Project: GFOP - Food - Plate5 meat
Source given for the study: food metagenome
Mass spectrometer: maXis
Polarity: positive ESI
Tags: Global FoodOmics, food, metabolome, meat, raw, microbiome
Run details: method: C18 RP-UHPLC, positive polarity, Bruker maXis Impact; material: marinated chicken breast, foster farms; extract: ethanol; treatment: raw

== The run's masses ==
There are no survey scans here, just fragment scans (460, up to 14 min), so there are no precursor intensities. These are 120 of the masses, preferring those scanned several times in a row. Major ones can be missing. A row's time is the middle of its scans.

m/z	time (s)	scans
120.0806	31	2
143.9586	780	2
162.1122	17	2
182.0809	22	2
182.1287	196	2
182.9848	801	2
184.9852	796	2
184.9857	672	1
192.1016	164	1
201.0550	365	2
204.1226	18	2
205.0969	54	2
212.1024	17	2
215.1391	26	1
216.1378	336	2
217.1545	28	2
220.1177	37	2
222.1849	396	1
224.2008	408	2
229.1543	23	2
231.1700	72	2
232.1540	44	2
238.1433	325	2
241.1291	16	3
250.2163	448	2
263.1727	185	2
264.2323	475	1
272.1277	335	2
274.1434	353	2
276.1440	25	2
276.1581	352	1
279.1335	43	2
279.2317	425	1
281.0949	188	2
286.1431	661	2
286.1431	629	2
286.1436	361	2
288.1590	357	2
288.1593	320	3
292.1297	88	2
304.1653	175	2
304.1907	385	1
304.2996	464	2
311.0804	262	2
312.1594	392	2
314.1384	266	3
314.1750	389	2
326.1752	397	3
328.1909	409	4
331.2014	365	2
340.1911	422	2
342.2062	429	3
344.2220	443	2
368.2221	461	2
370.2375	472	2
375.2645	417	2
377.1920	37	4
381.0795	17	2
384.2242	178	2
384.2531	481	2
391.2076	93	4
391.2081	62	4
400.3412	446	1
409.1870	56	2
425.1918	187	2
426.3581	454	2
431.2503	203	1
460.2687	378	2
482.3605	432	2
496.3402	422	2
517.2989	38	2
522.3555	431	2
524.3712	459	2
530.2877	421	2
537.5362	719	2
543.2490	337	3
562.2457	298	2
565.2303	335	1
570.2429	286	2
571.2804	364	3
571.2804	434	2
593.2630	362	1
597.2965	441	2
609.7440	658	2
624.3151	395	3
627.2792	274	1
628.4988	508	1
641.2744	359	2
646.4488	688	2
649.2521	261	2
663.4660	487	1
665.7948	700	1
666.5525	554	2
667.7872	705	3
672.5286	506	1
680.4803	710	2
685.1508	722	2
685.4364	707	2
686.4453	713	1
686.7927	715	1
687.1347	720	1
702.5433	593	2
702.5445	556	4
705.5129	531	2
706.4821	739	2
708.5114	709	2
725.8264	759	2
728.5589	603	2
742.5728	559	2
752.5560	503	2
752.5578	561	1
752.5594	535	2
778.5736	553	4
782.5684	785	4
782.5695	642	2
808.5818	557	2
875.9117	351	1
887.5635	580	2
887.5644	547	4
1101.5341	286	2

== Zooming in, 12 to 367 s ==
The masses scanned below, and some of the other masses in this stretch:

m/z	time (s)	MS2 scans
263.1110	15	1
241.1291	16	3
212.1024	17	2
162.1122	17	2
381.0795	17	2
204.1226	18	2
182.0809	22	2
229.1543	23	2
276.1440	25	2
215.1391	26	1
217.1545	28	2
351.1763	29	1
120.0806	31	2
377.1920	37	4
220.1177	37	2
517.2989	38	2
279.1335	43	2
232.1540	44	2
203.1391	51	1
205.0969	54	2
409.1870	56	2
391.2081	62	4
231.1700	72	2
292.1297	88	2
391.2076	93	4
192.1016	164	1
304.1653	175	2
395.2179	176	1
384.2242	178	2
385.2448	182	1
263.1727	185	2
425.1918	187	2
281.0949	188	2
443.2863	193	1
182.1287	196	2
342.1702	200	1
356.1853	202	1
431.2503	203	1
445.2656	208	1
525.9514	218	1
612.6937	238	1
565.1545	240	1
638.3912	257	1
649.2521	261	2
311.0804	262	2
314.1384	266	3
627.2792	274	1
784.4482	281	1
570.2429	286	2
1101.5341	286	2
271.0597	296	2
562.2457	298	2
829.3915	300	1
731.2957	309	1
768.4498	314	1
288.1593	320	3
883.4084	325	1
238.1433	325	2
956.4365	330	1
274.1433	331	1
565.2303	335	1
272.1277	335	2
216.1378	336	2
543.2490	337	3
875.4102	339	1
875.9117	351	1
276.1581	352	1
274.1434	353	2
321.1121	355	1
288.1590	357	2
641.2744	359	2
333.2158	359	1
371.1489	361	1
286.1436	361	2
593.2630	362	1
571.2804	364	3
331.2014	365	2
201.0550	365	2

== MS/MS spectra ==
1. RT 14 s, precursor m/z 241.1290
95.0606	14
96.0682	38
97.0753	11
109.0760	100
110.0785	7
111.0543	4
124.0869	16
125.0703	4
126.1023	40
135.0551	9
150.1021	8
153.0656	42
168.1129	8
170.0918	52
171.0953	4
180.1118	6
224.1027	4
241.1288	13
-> Anserine, C10H16N4O3, [M+H]+, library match (level 2). SMILES Cn1cncc1CC(N=C(O)CCN)C(=O)O. Compound class: Organic acids and derivatives > Peptidomimetics.
Peaks: 95.0606: C5H7N2+ (piece *Cc1cncn1C); 97.0753: C5H9N2+ (piece *Cc1cncn1C); 109.0760: C6H9N2+; 111.0543: C5H7N2O+; 124.0869: C6H10N3+; 125.0703: C6H9N2O+; 126.1023: C6H12N3+; 135.0551: C7H7N2O+; 150.1021: C8H12N3+ (C2H5NO3 lost); 153.0656: C7H9N2O2+ (piece *C(Cc1cncn1C)C(=O)O); 168.1129: C8H14N3O+ (C2H3NO2 lost); 170.0918: C7H12N3O2+ (C3H5NO lost); 224.1027: C10H14N3O3+ (NH3 lost); 241.1288: precursor

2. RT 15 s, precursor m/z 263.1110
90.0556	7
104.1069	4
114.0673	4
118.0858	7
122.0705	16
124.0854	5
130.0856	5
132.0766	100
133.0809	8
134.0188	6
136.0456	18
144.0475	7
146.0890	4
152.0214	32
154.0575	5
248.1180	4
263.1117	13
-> Comes out with scan 1, and together they fit one molecule, C10H16N4O3, as [M+H]+ there and [M+Na]+ here. From this scan alone: Small ions: 122.0705 C6H8N3+, 118.0858 C5H12NO2+, 90.0556 C3H8NO2+. No confident formula. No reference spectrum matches.

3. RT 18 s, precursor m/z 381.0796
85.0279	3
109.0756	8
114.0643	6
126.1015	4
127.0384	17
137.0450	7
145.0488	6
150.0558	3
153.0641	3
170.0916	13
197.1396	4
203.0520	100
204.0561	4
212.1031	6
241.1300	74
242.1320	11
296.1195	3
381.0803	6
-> Small ions: 170.0916 C7H12N3O2+, 109.0756 C6H9N2+. No confident formula. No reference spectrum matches.

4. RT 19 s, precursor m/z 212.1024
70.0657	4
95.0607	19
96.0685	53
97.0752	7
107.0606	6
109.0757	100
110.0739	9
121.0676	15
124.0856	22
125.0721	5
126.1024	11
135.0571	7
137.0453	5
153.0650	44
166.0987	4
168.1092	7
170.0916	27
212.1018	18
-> [M+H]+ of C9H13N3O3; best candidate, uncertain: N-Acetyl-3-methylhistidine, CC(=O)NC(Cc1cncn1C)C(=O)O. Class: Carboxylic acids and derivatives.
Candidates for C9H13N3O3 [M+H]+, with the chance of each: N-Acetyl-3-methylhistidine, CC(=O)NC(Cc1cncn1C)C(=O)O (69%); N-Acetyl-1-methyl-histidine, CC(=O)NC(Cc1cn(C)cn1)C(=O)O (7%); not listed (24%)
Peaks: 95.0607: C5H7N2+; 97.0752: C5H9N2+; 107.0606: C6H7N2+; 109.0757: C6H9N2+; 126.1024: C6H12N3+ (C3H2O3 lost); 153.0650: C7H9N2O2+ (C2H5NO lost); 170.0916: C7H12N3O2+ (C2H2O lost); 212.1018: precursor

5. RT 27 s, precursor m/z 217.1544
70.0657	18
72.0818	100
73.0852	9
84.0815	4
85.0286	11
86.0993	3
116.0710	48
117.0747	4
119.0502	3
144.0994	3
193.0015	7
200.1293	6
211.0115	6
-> Composition C10H21N2O3+; not identified further. This scan alone may not settle the call.

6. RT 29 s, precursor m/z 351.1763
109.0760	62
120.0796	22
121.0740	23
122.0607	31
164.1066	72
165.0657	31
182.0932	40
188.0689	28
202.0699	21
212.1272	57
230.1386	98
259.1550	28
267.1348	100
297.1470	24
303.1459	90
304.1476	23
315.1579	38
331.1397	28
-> Small ions: 109.0760 C6H9N2+. No confident formula. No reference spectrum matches.

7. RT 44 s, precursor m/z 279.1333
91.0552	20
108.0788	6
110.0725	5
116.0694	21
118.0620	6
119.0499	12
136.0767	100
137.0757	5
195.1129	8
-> Composition C14H19N2O4+; not identified further. This scan alone may not settle the call.

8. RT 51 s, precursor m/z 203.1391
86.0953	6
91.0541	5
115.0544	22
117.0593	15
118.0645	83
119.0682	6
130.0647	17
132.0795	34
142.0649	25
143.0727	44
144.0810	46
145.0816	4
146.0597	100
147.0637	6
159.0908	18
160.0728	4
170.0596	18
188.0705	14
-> Composition C9H19N2O3+; not identified further. Much of the strong signal is not assigned to this ion.

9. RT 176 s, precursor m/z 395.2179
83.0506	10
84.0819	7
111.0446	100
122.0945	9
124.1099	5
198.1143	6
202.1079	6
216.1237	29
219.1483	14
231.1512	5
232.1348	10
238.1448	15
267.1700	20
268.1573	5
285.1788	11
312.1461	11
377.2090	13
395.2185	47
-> C20H31N2O6+; most likely C20H30N2O6 as [M+H]+. No structure assigned.
Peaks: 111.0446: C6H7O2+; 202.1079: C9H16NO4+; 216.1237: C10H18NO4+; 219.1483: C13H19N2O+; 267.1700: C14H23N2O3+; 312.1461: C18H20N2O3+•; 395.2185: precursor

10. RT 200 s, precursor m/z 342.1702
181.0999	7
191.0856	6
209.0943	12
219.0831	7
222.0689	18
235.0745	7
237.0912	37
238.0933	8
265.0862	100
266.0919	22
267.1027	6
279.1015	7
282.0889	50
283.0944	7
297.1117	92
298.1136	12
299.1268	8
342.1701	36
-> Composition C20H24NO4+; not identified further. Class: Aporphines.
Peaks: 191.0856: C15H11+; 237.0912: C16H13O2+; 265.0862: C17H13O3+; 279.1015: C18H15O3+; 282.0889: C17H14O4+•; 297.1117: C18H17O4+ (C2H7N lost); 299.1268: C18H19O4+ (C2H5N lost); 342.1701: precursor

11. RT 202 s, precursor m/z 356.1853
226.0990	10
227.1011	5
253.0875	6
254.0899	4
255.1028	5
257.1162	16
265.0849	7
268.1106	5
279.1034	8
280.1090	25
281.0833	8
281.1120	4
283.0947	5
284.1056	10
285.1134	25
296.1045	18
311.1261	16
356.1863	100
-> Composition C21H26NO4+; not identified further.
Peaks: 226.0990: C15H14O2+•; 255.1028: C19H13N+•; 257.1162: C16H17O3+ (C5H9NO lost); 268.1106: C20H14N+; 280.1090: C18H16O3+•; 283.0947: C17H15O4+ (C4H11N lost); 296.1045: C18H16O4+•; 311.1261: C19H19O4+ (C2H7N lost); 356.1863: precursor

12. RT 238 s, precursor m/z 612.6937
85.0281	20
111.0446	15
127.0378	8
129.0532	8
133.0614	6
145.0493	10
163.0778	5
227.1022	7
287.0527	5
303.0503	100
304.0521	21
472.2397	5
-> Small ions: 111.0446 C6H7O2+, 85.0281 C4H5O2+. No confident formula. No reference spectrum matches.

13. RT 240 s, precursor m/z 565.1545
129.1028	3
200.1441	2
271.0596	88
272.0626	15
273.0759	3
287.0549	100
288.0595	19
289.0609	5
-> Tentatively Apiin, O=c1cc(-c2ccc(O)cc2)oc2cc(OC3OC(CO)C(O)C(O)C3OC3OCC(O)(CO)C3O)cc(O)c12 or a related isomer (C26H28O14, [M+H]+).
Candidates for C26H28O14 [M+H]+, with the chance of each: Apiin, O=c1cc(-c2ccc(O)cc2)oc2cc(OC3OC(CO)C(O)C(O)C3OC3OCC(O)(CO)C3O)cc(O)c12 (48%); not listed (52%)
Peaks: 271.0596: C15H11O5+; 287.0549: C15H11O6+

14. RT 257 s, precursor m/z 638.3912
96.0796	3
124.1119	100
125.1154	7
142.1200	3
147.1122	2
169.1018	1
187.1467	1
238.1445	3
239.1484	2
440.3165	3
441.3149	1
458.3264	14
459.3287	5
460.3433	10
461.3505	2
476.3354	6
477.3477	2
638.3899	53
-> Mass differences fit C6H12O6 to 458.3264. Small ions: 124.1119 C8H14N+. No confident formula. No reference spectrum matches.

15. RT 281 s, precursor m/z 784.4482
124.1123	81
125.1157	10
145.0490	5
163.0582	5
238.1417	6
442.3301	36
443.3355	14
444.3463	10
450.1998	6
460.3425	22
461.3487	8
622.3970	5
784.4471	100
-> Mass differences fit C12H20O10 to 460.3425. Small ions: 124.1123 C8H14N+. No confident formula. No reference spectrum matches.

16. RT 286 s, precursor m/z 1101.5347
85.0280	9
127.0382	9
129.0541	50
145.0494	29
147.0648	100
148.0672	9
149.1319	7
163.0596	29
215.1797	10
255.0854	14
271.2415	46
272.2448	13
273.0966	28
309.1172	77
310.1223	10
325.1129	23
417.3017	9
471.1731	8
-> C50H85O26+; most likely C50H84O26 as [M+H]+. No structure assigned. Class: Prenol lipids.
Candidates for C50H84O26 [M+H]+, with the chance of each: C=CC(C)(CCC=C(C)CCC=C(C)CCC=C(C)COC1OC(COC2OC(C)C(O)C(O)C2O)C(O)C(O)C1OC1OC(CO)C(O)C(O)C1O)OC1OC(CO)C(O)C(O)C1OC1OC(CO)C(O)C(O)C1O (20%); Capsianoside III, C=CC(C)(CCC=C(C)CCC=C(C)CCC=C(C)COC1OC(CO)C(O)C(O)C1OC1OC(COC2OC(C)C(O)C(O)C2O)C(O)C(O)C1O)OC1OC(CO)C(O)C(O)C1OC1OC(CO)C(O)C(O)C1O (17%); C=CC(C)(CCC=C(C)CCC=C(C)CCC=C(C)COC1OC(COC2OC(C)C(O)C(O)C2O)C(O)C(O)C1OC1OC(CO)C(O)C(O)C1O)OC1OC(CO)C(OC2OC(CO)C(O)C(O)C2O)C(O)C1O (5%); C=CC(C)(CCC=C(C)CCC=C(C)C(O)CC=C(C)COC1OC(COC2OC(C)C(O)C(O)C2O)C(OC2OC(C)C(O)C(O)C2O)C(O)C1O)OC1OC(CO)C(O)C(O)C1OC1OC(CO)C(O)C(O)C1O (4%); not listed (54%)
Peaks: 85.0280: C4H5O2+; 127.0382: C6H7O3+; 129.0541: C6H9O3+; 145.0494: C6H9O4+; 147.0648: C6H11O4+; 149.1319: C11H17+; 163.0596: C6H11O5+; 215.1797: C16H23+; 255.0854: C12H15O6+; 271.2415: C20H31+; 273.0966: C12H17O7+; 309.1172: C12H21O9+; 325.1129: C12H21O10+; 471.1731: C36H23O+

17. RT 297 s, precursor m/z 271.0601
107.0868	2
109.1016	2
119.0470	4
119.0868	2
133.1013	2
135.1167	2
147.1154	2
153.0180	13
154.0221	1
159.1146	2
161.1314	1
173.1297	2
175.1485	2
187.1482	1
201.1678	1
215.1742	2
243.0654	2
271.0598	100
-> Composition C15H11O5+; not identified further.

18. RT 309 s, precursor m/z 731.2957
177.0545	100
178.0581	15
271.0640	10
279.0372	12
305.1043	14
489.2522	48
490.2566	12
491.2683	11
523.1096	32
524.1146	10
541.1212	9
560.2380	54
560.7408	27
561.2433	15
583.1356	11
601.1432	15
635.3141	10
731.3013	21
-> No confident formula. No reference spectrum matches.

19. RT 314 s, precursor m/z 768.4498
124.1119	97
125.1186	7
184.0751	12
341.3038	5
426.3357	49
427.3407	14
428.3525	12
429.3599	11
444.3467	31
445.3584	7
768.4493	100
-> A weak lead: Hex2Cer 28:6;O2, C40H65NO13, [M+H]+.
Peaks: 124.1119: C8H14N+; 184.0751: C12H10NO+; 341.3038: C21H41O3+; 426.3357: C28H44NO2+; 428.3525: C28H46NO2+; 429.3599: C28H47NO2+•; 444.3467: C28H46NO3+; 768.4493: precursor

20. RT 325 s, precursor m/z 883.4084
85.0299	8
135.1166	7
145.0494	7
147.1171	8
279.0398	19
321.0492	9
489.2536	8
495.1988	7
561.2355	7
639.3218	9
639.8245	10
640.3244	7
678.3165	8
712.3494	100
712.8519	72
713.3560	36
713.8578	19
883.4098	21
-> Small ions: 147.1171 C11H15+, 135.1166 C10H15+. No confident formula. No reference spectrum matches.

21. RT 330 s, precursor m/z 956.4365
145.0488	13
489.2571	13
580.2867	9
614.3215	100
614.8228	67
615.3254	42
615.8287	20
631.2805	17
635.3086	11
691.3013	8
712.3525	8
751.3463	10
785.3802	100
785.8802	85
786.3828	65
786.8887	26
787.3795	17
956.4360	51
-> No confident formula. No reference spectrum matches.

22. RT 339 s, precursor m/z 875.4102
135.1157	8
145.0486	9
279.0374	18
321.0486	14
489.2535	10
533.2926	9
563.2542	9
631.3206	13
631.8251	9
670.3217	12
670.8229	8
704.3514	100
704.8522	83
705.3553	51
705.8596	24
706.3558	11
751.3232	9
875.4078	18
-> No confident formula. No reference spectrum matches.

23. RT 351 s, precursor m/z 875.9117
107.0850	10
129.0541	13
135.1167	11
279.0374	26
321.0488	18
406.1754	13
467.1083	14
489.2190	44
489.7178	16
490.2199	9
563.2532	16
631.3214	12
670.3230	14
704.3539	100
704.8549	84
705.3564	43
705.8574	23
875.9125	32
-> Small ions: 135.1167 C10H15+, 107.0850 C8H11+. No confident formula. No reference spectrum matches.

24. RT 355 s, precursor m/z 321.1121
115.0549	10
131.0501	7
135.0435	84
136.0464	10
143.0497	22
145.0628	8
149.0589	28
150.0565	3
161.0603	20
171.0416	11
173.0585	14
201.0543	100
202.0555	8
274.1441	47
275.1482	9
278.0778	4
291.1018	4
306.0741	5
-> Tentative composition C20H17O4+. This ion alone may not settle the call.
Peaks: 115.0549: C9H7+; 135.0435: C8H7O2+; 143.0497: C10H7O+; 149.0589: C9H9O2+; 161.0603: C10H9O2+; 173.0585: C11H9O2+; 201.0543: C12H9O3+; 291.1018: C19H15O3+ (CH2O lost)

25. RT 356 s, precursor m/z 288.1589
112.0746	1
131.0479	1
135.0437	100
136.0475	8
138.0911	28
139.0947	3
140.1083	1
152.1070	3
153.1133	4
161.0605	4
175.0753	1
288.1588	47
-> C17H21NO3, seen as [M+H]+. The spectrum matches Piperanine, O=C(C=CCCc1ccc2c(c1)OCO2)N1CCCCC1 (MSI level 2). Class: Organoheterocyclic compounds / Benzodioxoles.
Peaks: 135.0437: C8H7O2+ methylenedioxybenzyl or methoxybenzoyl; 138.0911: C8H12NO+ (piece *C=CC(=O)N1CCCCC1); 152.1070: C9H14NO+ (piece *CC=CC(=O)N1CCCCC1); 175.0753: C11H11O2+ (piece *C=CCCc1ccc2c(c1)OCO2); 288.1588: precursor

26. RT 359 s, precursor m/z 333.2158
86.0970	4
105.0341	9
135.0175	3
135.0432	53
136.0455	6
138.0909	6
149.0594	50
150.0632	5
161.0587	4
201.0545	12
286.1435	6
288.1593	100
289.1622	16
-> Tentative composition C19H29N2O3+.
Peaks: 105.0341: C7H5O+; 135.0432: C8H7O2+; 138.0909: C8H12NO+; 149.0594: C9H9O2+; 161.0587: C10H9O2+; 288.1593: C17H22NO3+ (C2H7N lost)

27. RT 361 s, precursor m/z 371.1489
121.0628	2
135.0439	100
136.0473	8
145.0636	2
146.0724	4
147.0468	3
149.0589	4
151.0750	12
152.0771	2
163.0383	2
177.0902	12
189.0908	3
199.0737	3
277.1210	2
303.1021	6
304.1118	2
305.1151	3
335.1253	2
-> [M+H]+ of C21H22O6; best candidate, uncertain: Kusunokinin, COc1ccc(CC2COC(=O)C2Cc2ccc3c(c2)OCO3)cc1OC. Class: Furanoid lignans.
Candidates for C21H22O6 [M+H]+, with the chance of each: Kusunokinin, COc1ccc(CC2COC(=O)C2Cc2ccc3c(c2)OCO3)cc1OC (67%); COc1ccc(CC2COC(=O)C2Cc2cccc3c2OCO3)cc1OC (4%); not listed (29%)
Peaks: 135.0439: C8H7O2+; 151.0750: C9H11O2+; 177.0902: C11H13O2+; 303.1021: C20H15O3+

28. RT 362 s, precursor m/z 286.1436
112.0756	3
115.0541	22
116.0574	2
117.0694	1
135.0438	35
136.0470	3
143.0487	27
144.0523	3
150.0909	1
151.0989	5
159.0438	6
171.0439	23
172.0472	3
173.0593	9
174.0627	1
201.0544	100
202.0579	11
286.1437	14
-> [M+H]+, C17H19NO3, c12ccc(C=CC=CC(=O)N3CCCCC3)cc1OCO2, Piperine [level 2]. Compound class: Alkaloids and derivatives.
Peaks: 112.0756: C6H10NO+ (piece *C(=O)N1CCCCC1); 115.0541: C9H7+; 117.0694: C9H9+; 135.0438: C8H7O2+; 143.0487: C10H7O+; 150.0909: C9H12NO+; 159.0438: C10H7O2+; 171.0439: C11H7O2+; 173.0593: C11H9O2+ (piece *C=CC=Cc1ccc2c(c1)OCO2); 201.0544: C12H9O3+ (piece *C(=O)C=CC=Cc1ccc2c(c1)OCO2); 286.1437: precursor

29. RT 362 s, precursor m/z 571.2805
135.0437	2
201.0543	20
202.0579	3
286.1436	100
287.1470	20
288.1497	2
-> Comes out with scan 28, and together they fit one molecule, C17H19NO3, as [M+H]+ there and [2M+H]+ here. That would make the ion C34H39N2O6+.
Peaks: 201.0543: C12H9O3+; 286.1436: C17H20NO3+

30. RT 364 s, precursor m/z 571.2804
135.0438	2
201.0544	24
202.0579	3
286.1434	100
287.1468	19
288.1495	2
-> Elutes with scan 28, and together they fit one molecule, C17H19NO3, as [M+H]+ there and [2M+H]+ here. The ion is then C34H39N2O6+.
Peaks: 201.0544: C12H9O3+; 286.1434: C17H20NO3+

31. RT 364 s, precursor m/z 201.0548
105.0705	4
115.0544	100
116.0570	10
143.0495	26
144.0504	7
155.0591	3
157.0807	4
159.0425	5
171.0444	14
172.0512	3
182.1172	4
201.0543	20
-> Composition C12H9O3+; not identified further. Class: Benzodioxoles.
Peaks: 115.0544: C9H7+ (C3H2O3 lost); 143.0495: C10H7O+ (C2H2O2 lost); 171.0444: C11H7O2+ (CH2O lost); 201.0543: precursor

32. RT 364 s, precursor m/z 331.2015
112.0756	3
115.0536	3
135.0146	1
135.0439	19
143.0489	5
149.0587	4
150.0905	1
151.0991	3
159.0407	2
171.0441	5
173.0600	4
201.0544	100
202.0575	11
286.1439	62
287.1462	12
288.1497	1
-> C19H27N2O3+; most likely C19H26N2O3 as [M+H]+. No structure assigned. Class: Benzodioxoles.
Peaks: 135.0439: C8H7O2+; 143.0489: C10H7O+; 149.0587: C9H9O2+; 171.0441: C11H7O2+; 201.0544: C12H9O3+; 286.1439: C17H20NO3+ (C2H7N lost)

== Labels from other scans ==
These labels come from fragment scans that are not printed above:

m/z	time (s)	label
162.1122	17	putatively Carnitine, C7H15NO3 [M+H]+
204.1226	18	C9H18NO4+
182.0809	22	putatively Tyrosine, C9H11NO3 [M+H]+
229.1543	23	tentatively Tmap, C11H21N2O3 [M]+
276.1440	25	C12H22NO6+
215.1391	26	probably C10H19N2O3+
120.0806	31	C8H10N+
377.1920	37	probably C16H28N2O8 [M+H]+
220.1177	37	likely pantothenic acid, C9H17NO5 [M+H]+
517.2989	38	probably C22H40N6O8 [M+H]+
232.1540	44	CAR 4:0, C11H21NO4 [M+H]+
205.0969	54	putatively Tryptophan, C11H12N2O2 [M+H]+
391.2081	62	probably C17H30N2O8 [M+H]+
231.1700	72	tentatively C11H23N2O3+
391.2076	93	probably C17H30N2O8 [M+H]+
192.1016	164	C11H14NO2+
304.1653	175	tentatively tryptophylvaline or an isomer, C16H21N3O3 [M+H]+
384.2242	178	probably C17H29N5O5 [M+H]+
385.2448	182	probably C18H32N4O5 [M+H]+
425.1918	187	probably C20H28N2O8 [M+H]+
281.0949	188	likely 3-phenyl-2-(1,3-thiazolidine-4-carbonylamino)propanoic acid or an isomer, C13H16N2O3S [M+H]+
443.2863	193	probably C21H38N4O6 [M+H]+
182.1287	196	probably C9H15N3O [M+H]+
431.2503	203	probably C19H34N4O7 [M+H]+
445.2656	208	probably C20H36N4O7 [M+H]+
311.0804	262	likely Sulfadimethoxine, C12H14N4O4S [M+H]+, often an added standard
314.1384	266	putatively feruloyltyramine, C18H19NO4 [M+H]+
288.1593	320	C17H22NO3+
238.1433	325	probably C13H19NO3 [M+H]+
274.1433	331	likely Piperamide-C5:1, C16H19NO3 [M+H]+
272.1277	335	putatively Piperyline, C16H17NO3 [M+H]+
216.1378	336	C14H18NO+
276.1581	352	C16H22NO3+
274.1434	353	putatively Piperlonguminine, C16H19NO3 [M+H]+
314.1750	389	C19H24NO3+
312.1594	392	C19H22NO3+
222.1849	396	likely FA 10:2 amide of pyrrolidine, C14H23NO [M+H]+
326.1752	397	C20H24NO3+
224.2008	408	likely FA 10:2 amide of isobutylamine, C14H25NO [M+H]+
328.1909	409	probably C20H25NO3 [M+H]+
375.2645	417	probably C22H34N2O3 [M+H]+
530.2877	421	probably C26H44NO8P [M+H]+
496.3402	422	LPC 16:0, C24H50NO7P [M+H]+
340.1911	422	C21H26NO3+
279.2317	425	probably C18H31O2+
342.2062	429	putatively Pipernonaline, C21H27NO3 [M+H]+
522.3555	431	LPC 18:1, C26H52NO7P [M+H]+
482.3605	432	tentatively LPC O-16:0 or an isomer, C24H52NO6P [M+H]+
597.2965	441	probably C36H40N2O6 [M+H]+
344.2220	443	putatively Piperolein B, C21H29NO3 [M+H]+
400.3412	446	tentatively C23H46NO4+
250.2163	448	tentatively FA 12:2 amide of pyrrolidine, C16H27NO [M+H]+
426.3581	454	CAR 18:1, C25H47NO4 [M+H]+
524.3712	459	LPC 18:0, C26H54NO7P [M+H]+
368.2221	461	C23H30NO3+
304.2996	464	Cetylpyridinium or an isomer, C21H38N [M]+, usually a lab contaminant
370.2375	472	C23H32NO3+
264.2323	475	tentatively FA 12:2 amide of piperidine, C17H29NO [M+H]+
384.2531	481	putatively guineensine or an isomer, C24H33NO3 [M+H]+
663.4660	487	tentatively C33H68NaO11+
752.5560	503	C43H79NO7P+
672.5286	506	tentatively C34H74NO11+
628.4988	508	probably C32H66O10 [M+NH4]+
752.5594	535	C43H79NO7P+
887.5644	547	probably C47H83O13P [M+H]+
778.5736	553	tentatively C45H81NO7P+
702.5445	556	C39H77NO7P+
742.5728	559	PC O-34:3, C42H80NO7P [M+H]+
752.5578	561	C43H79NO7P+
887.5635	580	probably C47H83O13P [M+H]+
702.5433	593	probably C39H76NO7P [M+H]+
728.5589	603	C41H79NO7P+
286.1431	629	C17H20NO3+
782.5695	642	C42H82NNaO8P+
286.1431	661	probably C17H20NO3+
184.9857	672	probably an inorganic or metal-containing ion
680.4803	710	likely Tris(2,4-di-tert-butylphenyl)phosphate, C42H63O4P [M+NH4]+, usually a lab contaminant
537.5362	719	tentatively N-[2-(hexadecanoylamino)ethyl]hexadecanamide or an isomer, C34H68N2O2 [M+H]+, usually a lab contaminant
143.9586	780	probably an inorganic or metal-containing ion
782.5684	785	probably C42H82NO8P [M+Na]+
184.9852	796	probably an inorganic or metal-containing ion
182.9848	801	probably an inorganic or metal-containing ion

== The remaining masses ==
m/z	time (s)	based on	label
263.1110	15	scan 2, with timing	probably [M+Na]+ of the molecule that gives 241.1291 (putatively Anserine)
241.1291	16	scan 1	putatively Anserine, C10H16N4O3 [M+H]+
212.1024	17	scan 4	tentatively N-Acetyl-3-methylhistidine, C9H13N3O3 [M+H]+
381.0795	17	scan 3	unknown
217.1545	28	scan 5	probably C10H21N2O3+
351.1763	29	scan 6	unknown
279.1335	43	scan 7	probably C14H19N2O4+
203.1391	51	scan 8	probably C9H19N2O3+ (the spectrum may be mixed)
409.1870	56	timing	probably [2M+H]+ of the molecule that gives 205.0969 (putatively Tryptophan)
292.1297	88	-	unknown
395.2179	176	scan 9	probably C20H30N2O6 [M+H]+
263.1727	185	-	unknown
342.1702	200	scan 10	C20H24NO4+
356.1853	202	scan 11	C21H26NO4+
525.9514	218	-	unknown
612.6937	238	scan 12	unknown
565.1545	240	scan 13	tentatively Apiin or an isomer, C26H28O14 [M+H]+
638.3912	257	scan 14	unknown
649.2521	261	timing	probably [2M+Na]+ of the molecule that gives 314.1384 (putatively feruloyltyramine)
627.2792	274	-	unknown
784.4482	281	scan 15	unknown
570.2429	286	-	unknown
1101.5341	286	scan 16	probably C50H84O26 [M+H]+
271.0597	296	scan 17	probably C15H11O5+
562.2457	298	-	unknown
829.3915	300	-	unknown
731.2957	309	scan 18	unknown
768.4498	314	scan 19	tentatively Hex2Cer 28:6;O2, C40H65NO13 [M+H]+
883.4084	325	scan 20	unknown
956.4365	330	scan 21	unknown
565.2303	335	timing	probably [2M+Na]+ of the molecule that gives 272.1277 (putatively Piperyline)
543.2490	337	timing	probably [2M+H]+ of the molecule that gives 272.1277 (putatively Piperyline)
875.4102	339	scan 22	unknown
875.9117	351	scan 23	unknown
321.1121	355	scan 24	tentatively C20H17O4+
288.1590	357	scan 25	putatively Piperanine, C17H21NO3 [M+H]+
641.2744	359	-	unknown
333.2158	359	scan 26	tentatively C19H29N2O3+
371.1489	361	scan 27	tentatively Kusunokinin, C21H22O6 [M+H]+
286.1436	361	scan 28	putatively Piperine, C17H19NO3 [M+H]+
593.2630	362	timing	probably [2M+Na]+ of the molecule that gives 286.1436 (putatively Piperine)
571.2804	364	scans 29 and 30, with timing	probably [2M+H]+ of the molecule that gives 286.1436 (putatively Piperine)
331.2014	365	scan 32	probably C19H26N2O3 [M+H]+
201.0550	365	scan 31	C12H9O3+
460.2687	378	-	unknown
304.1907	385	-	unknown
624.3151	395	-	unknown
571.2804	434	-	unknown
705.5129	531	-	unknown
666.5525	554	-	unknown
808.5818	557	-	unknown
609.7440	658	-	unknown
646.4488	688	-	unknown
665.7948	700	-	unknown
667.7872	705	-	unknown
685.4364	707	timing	probably [M+Na]+ of the molecule that gives 680.4803 (likely Tris(2,4-di-tert-butylphenyl)phosphate), usually a lab contaminant
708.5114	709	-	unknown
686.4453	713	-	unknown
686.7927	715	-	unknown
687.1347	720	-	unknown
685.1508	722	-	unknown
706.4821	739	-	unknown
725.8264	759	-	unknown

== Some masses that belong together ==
- At 16 s, 2 masses probably come from one molecule, putatively Anserine (C10H16N4O3): 241.1291 [M+H]+ and 263.1110 [M+Na]+.
- At 54 s, 2 masses probably come from one molecule, putatively Tryptophan (C11H12N2O2): 205.0969 [M+H]+ and 409.1870 [2M+H]+.
- At 266 s, 2 masses probably come from one molecule, putatively feruloyltyramine (C18H19NO4): 314.1384 [M+H]+ and 649.2521 [2M+Na]+.
- At 335 s, 3 masses probably come from one molecule, putatively Piperyline (C16H17NO3): 272.1277 [M+H]+, 543.2490 [2M+H]+ and 565.2303 [2M+Na]+.
- At 361 s, 3 masses probably come from one molecule, putatively Piperine (C17H19NO3): 286.1436 [M+H]+, 571.2804 [2M+H]+ and 593.2630 [2M+Na]+.
- At 710 s, 2 masses probably come from one molecule, likely Tris(2,4-di-tert-butylphenyl)phosphate (C42H63O4P), usually a lab contaminant: 680.4803 [M+NH4]+ and 685.4364 [M+Na]+.